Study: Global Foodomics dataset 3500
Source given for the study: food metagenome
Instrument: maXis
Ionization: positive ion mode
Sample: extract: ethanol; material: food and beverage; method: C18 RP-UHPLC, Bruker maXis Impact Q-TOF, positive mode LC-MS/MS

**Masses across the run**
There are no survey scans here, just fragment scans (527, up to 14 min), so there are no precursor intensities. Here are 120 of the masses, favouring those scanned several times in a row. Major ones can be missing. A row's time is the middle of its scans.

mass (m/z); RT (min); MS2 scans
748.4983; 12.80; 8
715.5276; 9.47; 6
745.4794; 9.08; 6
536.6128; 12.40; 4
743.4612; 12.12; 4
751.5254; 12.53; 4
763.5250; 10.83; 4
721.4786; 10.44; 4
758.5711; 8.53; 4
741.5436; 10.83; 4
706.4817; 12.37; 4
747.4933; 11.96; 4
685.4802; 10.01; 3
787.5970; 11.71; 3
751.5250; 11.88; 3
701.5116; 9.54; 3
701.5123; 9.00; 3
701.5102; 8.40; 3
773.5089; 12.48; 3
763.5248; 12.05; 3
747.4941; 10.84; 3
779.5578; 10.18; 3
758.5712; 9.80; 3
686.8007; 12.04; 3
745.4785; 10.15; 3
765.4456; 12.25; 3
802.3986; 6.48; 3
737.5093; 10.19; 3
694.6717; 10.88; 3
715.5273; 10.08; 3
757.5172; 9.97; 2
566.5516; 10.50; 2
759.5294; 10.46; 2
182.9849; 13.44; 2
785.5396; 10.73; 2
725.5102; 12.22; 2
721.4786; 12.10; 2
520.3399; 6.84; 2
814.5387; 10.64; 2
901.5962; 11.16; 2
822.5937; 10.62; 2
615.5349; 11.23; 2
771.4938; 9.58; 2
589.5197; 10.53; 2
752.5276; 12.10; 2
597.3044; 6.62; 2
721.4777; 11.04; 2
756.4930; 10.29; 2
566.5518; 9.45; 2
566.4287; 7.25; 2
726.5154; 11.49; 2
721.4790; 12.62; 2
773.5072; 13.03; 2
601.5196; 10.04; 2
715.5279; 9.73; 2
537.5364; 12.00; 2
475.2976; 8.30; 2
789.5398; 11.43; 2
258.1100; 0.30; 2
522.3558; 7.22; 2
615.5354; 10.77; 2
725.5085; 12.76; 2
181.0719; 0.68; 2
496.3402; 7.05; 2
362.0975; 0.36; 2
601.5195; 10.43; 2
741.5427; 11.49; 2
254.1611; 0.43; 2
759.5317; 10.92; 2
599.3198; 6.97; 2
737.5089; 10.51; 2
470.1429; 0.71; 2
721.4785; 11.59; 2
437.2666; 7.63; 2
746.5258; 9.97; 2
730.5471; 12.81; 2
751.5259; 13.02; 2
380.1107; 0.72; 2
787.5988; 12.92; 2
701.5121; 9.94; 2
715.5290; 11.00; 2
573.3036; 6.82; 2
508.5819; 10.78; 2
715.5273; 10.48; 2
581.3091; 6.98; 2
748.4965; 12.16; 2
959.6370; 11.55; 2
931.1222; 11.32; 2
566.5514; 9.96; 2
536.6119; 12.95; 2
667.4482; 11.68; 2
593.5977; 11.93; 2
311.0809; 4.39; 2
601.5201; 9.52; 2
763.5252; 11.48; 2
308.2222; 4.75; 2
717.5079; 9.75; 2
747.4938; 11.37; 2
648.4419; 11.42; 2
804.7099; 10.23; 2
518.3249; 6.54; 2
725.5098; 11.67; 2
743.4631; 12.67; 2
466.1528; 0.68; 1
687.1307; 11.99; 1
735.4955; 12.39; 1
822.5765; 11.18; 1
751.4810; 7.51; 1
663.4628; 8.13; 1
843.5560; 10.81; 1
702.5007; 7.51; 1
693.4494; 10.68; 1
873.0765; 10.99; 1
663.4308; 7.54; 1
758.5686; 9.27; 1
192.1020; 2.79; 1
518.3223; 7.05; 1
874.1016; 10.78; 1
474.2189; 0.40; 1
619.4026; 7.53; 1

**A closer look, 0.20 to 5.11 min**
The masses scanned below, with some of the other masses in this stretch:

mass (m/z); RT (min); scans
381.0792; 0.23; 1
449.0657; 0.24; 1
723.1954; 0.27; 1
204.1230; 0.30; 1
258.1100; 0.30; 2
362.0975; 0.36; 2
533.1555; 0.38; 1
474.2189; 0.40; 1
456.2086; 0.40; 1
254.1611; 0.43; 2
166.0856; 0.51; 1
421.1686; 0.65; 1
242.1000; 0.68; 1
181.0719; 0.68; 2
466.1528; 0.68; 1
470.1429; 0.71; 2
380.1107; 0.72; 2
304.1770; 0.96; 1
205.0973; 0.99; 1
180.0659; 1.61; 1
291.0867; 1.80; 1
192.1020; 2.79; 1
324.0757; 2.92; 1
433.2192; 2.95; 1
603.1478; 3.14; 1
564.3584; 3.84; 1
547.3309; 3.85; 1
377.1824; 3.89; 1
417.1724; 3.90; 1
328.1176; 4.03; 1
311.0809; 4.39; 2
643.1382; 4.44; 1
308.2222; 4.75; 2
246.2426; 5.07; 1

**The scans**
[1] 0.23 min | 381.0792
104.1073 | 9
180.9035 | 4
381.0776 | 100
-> Tentative composition C15H18NaO10+. A better scan would help confirm this.

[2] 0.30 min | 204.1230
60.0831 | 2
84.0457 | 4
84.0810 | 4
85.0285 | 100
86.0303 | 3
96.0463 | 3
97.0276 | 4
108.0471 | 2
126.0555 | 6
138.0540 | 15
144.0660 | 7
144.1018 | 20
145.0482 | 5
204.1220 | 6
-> Formula C9H18NO4, ion [M]+. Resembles Acetylcarnitine (CC(=O)OC(CC(=O)O)C[N+](C)(C)C) but not peak for peak; possibly an isomer. Compound class: Fatty Acyls.
Peak assignments: 204.1220 precursor; 144.1018 C7H14NO2+ (loss of C2H4O2); 85.0285 C4H5O2+

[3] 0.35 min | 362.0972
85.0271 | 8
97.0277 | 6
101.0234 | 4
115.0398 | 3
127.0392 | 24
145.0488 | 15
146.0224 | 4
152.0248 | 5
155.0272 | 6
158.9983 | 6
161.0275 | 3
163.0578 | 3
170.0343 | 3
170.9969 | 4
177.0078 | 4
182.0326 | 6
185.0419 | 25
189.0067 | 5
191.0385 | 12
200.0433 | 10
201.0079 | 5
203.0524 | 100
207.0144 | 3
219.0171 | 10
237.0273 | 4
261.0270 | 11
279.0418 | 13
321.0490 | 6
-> Neutral losses: C6H10O5 to 200.0433. Small ions: 127.0392 C6H7O3+.

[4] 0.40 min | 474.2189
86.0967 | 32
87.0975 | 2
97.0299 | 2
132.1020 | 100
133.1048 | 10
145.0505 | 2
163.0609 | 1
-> Ion formula C19H32N5O9+; adduct and structure open. Class: Polypeptides. A better scan would help confirm this.
Peak assignments: 132.1020 C6H14NO2+; 86.0967 C5H12N+

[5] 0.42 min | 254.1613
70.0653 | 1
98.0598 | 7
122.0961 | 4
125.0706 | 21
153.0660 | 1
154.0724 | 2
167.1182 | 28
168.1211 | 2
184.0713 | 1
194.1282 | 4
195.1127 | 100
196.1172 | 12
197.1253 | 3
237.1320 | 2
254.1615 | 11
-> [M+H]+ of C11H19N5O2; a weak lead is Verpacamide A, NC(N)=NCCCC1NC(=O)C2CCCN2C1=O or something close to it. Class: Carboxylic acids and derivatives.
Peak assignments: 254.1615 precursor; 195.1127 C10H15N2O2+ (loss of CH5N3); 194.1282 C10H16N3O+ (loss of CH4N2O); 167.1182 C9H15N2O+ (loss of C2H5N3O); 125.0706 C6H9N2O+; 98.0598 C5H8NO+

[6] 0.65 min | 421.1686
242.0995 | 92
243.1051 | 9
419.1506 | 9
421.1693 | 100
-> Tentative composition C16H30NaO11+. A better scan would help confirm this.

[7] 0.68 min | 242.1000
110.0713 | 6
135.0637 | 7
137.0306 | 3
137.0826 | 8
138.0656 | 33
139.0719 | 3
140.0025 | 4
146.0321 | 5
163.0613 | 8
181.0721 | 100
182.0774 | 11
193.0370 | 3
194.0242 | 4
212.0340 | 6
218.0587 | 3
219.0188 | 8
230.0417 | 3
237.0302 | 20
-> Ion formula C9H17NNaO5+; adduct and structure open. This ion alone may not settle the call.

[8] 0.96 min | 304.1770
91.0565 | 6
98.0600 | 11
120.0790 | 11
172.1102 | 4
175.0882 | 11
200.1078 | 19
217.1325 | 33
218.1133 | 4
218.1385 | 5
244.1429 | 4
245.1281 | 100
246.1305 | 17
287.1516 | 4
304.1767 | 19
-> Likely N=C(N)NCCCC1NC(=O)C(Cc2ccccc2)NC1=O or a close isomer (C15H21N5O2, [M+H]+). Class: Carboxylic acids and derivatives.
Peak assignments: 304.1767 precursor; 245.1281 C14H17N2O2+ (loss of CH5N3); 200.1078 C13H14NO+; 98.0600 C5H8NO+

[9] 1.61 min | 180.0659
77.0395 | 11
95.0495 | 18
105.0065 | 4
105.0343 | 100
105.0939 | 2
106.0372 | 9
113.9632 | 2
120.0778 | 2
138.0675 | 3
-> Tentative composition C9H10NO3+. A better scan would help confirm this.
Peak assignments: 105.0343 C7H5O+ (loss of C2H5NO2); 95.0495 C6H7O+ (loss of C3H3NO2); 77.0395 C6H5+

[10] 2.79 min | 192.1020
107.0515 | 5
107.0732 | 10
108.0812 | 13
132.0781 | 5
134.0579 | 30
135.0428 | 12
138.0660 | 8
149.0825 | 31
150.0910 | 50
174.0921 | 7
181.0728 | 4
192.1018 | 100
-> Ion formula C11H14NO2+; adduct and structure open. A better scan would help confirm this.
Peak assignments: 192.1018 precursor; 174.0921 C11H12NO+ (loss of H2O); 150.0910 C9H12NO+ (loss of C2H2O); 149.0825 C9H11NO+•; 108.0812 C7H10N+ (loss of C4H4O2); 107.0732 C7H9N+•

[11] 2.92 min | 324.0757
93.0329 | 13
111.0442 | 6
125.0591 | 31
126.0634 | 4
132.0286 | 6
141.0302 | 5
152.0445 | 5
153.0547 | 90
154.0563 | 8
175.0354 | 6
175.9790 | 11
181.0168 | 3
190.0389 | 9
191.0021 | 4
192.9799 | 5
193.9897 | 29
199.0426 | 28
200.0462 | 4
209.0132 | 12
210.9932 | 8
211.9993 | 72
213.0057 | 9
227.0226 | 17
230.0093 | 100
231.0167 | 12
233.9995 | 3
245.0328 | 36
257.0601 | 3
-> Small ions: 153.0547 C8H9O3+, 111.0442 C6H7O2+.

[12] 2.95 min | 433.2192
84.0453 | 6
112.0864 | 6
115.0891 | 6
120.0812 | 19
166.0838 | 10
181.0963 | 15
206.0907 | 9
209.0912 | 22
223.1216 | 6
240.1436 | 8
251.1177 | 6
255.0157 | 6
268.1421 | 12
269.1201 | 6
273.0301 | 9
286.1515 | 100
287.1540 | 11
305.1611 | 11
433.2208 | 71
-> C20H29N6O5+; most likely C20H28N6O5 as [M+H]+. No structure assigned. Class: Polypeptides.
Peak assignments: 433.2208 precursor; 305.1611 C15H21N4O3+; 286.1515 C11H20N5O4+; 251.1177 C16H15N2O+; 209.0912 C10H13N2O3+; 181.0963 C9H13N2O2+; 120.0812 C8H10N+; 112.0864 C5H10N3+; 84.0453 C4H6NO+
Possible structures (probability): N=C(N)NCCCC(NC(=O)C1CCC(=O)N1)C(=O)NC(Cc1ccccc1)C(=O)O as [M+H]+ (in silico), p=0.14; Glu-Arg-Phe, NC(N)=NCCCC(NC(=O)C(N)CCC(=O)O)C(=O)NC(Cc1ccccc1)C(=O)O as [M+H-H2O]+, p=0.04; something else, p=0.82

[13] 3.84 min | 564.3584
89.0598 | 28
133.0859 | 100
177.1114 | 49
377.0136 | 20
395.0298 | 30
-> Likely dodecaethylene glycol, OCCOCCOCCOCCOCCOCCOCCOCCOCCOCCOCCOCCO (C24H50O13, [M+NH4]+). Class: Organooxygen compounds.
Peak assignments: 177.1114 C8H17O4+ from *CCOCCOCCOCCO; 133.0859 C6H13O3+ from *CCOCCOCCO; 89.0598 C4H9O2+ from *CCOCCO
Possible structures for C24H50O13 [M+NH4]+ (probability): dodecaethylene glycol, OCCOCCOCCOCCOCCOCCOCCOCCOCCOCCOCCOCCO, p=0.77; COC(COCCOCCOCCOCCOCCOCCOCCOCCOCCOCCO)OC, p=0.06; OCCOCCOCCOCCOCCOCCCCOCCOCCOCCOCCOCCOO, p=0.05; something else, p=0.12

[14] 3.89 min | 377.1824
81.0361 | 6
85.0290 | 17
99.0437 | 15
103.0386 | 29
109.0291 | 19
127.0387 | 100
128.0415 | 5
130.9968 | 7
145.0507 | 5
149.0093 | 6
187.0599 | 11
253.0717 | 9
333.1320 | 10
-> Ion formula C17H29O9+; adduct and structure open.
Peak assignments: 187.0599 C8H11O5+; 130.9968 C4H3O5+; 127.0387 C6H7O3+; 109.0291 C6H5O2+; 103.0386 C4H7O3+; 99.0437 C5H7O2+; 85.0290 C4H5O2+
Possible structures for C17H30O10 [M+H-H2O]+ (probability): CCCC(C)OC1OC(COC(=O)CC(C)(O)CC(=O)O)C(O)C(O)C1O, p=0.11; something else, p=0.89

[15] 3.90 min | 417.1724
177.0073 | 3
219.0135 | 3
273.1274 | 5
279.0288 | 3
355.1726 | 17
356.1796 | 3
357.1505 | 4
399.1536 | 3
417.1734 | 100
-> [M+Na]+ of C17H30O10; a weak lead is CCCC(C)OC1OC(COC(=O)CC(C)(O)CC(=O)O)C(O)C(O)C1O or something close to it. Class: Saccharolipids.
Peak assignments: 417.1734 precursor; 357.1505 C15H26NaO8+ (loss of C2H4O2); 355.1726 C16H28NaO7+ (loss of CH2O3); 219.0135 C7H7O8+

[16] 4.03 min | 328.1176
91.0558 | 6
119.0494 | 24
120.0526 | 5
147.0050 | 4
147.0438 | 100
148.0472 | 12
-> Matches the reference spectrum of N-Coumaroyltyrosine. Formula C18H17NO5, ion [M+H]+, structure O=C(O)C(Cc1ccc(O)cc1)N=C(O)C=Cc1ccc(O)cc1. Alternative with the same formula: O=C(CCc1ccc(O)cc1)N=C(Cc1ccc(O)cc1)C(=O)O.
Peak assignments: 147.0438 C9H7O2+; 119.0494 C8H7O+

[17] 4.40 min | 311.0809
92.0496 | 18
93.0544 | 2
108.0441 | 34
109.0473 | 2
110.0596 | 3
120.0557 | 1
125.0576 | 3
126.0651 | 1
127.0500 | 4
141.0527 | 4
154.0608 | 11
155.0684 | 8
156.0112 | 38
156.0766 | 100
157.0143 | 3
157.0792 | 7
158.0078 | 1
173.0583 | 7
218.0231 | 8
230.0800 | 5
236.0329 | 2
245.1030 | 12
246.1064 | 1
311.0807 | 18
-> Likely Sulfadimethoxine, COc1cc(NS(=O)(=O)c2ccc(N)cc2)nc(OC)n1 (C12H14N4O4S, [M+H]+). Class: Benzene and substituted derivatives.
Peak assignments: 311.0807 precursor; 245.1030 C12H13N4O2+ (loss of H2O2S); 218.0231 C6H8N3O4S+ from *S(=O)(=O)Nc1cc(OC)nc(OC)n1; 156.0766 C6H10N3O2+ from *Nc1cc(OC)nc(OC)n1; 156.0112 C6H6NO2S+ from *S(=O)(=O)c1ccc(N)cc1; 154.0608 C6H8N3O2+ from *Nc1cc(OC)nc(OC)n1; 108.0441 C6H6NO+; 92.0496 C6H6N+ from *c1ccc(N)cc1
Possible structures for C12H14N4O4S [M+H]+ (probability): Sulfadimethoxine, COc1cc(NS(=O)(=O)c2ccc(N)cc2)nc(OC)n1, p=0.79; sulphamoprine, COc1cc(OC)nc(NS(=O)(=O)c2ccc(N)cc2)n1, p=0.09; Sulfadoxine, COc1ncnc(NS(=O)(=O)c2ccc(N)cc2)c1OC, p=0.05; something else, p=0.07

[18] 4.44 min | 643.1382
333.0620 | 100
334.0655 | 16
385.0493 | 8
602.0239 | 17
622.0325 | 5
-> Appears at about the same time as scan 17, and the two masses fit one molecule, C12H14N4O4S, as [M+H]+ there and [2M+Na]+ here. So this ion is probably C24H28N8NaO8S2+.

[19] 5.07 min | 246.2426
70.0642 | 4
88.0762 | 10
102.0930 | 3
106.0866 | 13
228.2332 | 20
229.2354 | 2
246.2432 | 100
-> Ion formula C14H32NO2+; adduct and structure open.

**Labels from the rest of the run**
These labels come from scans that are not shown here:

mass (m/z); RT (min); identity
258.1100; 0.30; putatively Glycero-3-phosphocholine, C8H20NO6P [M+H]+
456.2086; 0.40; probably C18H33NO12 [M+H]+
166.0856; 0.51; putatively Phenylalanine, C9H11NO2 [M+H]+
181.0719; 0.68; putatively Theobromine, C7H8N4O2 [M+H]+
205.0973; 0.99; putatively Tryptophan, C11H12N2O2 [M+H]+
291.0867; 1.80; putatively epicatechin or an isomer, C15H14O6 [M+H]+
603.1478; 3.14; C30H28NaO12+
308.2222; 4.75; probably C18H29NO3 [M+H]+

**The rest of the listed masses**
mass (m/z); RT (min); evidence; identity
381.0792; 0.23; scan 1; tentatively C15H18NaO10+
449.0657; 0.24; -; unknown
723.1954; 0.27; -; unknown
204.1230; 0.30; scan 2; tentatively Acetylcarnitine or an isomer, C9H18NO4 [M]+
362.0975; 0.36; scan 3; unknown
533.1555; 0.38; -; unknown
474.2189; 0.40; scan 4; probably C19H32N5O9+
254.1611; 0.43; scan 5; tentatively Verpacamide A or an isomer, C11H19N5O2 [M+H]+
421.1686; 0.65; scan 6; tentatively C16H30NaO11+
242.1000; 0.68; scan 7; probably C9H17NNaO5+
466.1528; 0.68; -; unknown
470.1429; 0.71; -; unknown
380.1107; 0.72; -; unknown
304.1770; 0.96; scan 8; likely N=C(N)NCCCC1NC(=O)C(Cc2ccccc2)NC1=O or an isomer, C15H21N5O2 [M+H]+
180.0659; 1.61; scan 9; tentatively C9H10NO3+
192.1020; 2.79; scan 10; probably C11H14NO2+
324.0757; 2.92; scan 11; unknown
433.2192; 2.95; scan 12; probably C20H28N6O5 [M+H]+
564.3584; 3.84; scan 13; likely dodecaethylene glycol, C24H50O13 [M+NH4]+, usually a lab contaminant
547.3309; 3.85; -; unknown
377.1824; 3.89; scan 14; C17H29O9+
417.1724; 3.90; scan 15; tentatively CCCC(C)OC1OC(COC(=O)CC(C)(O)CC(=O)O)C(O)C(O)C1O or an isomer, C17H30O10 [M+Na]+
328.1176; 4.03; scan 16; putatively N-Coumaroyltyrosine or an isomer, C18H17NO5 [M+H]+
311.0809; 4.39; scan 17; likely Sulfadimethoxine, C12H14N4O4S [M+H]+, often an added standard
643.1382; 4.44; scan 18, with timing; probably [2M+Na]+ of the molecule that gives 311.0809 (likely Sulfadimethoxine), often an added standard
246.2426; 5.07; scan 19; C14H32NO2+

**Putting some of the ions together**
- At 4.39 min, 2 masses probably come from one molecule, likely Sulfadimethoxine (C12H14N4O4S), often an added standard: 311.0809 [M+H]+ and 643.1382 [2M+Na]+.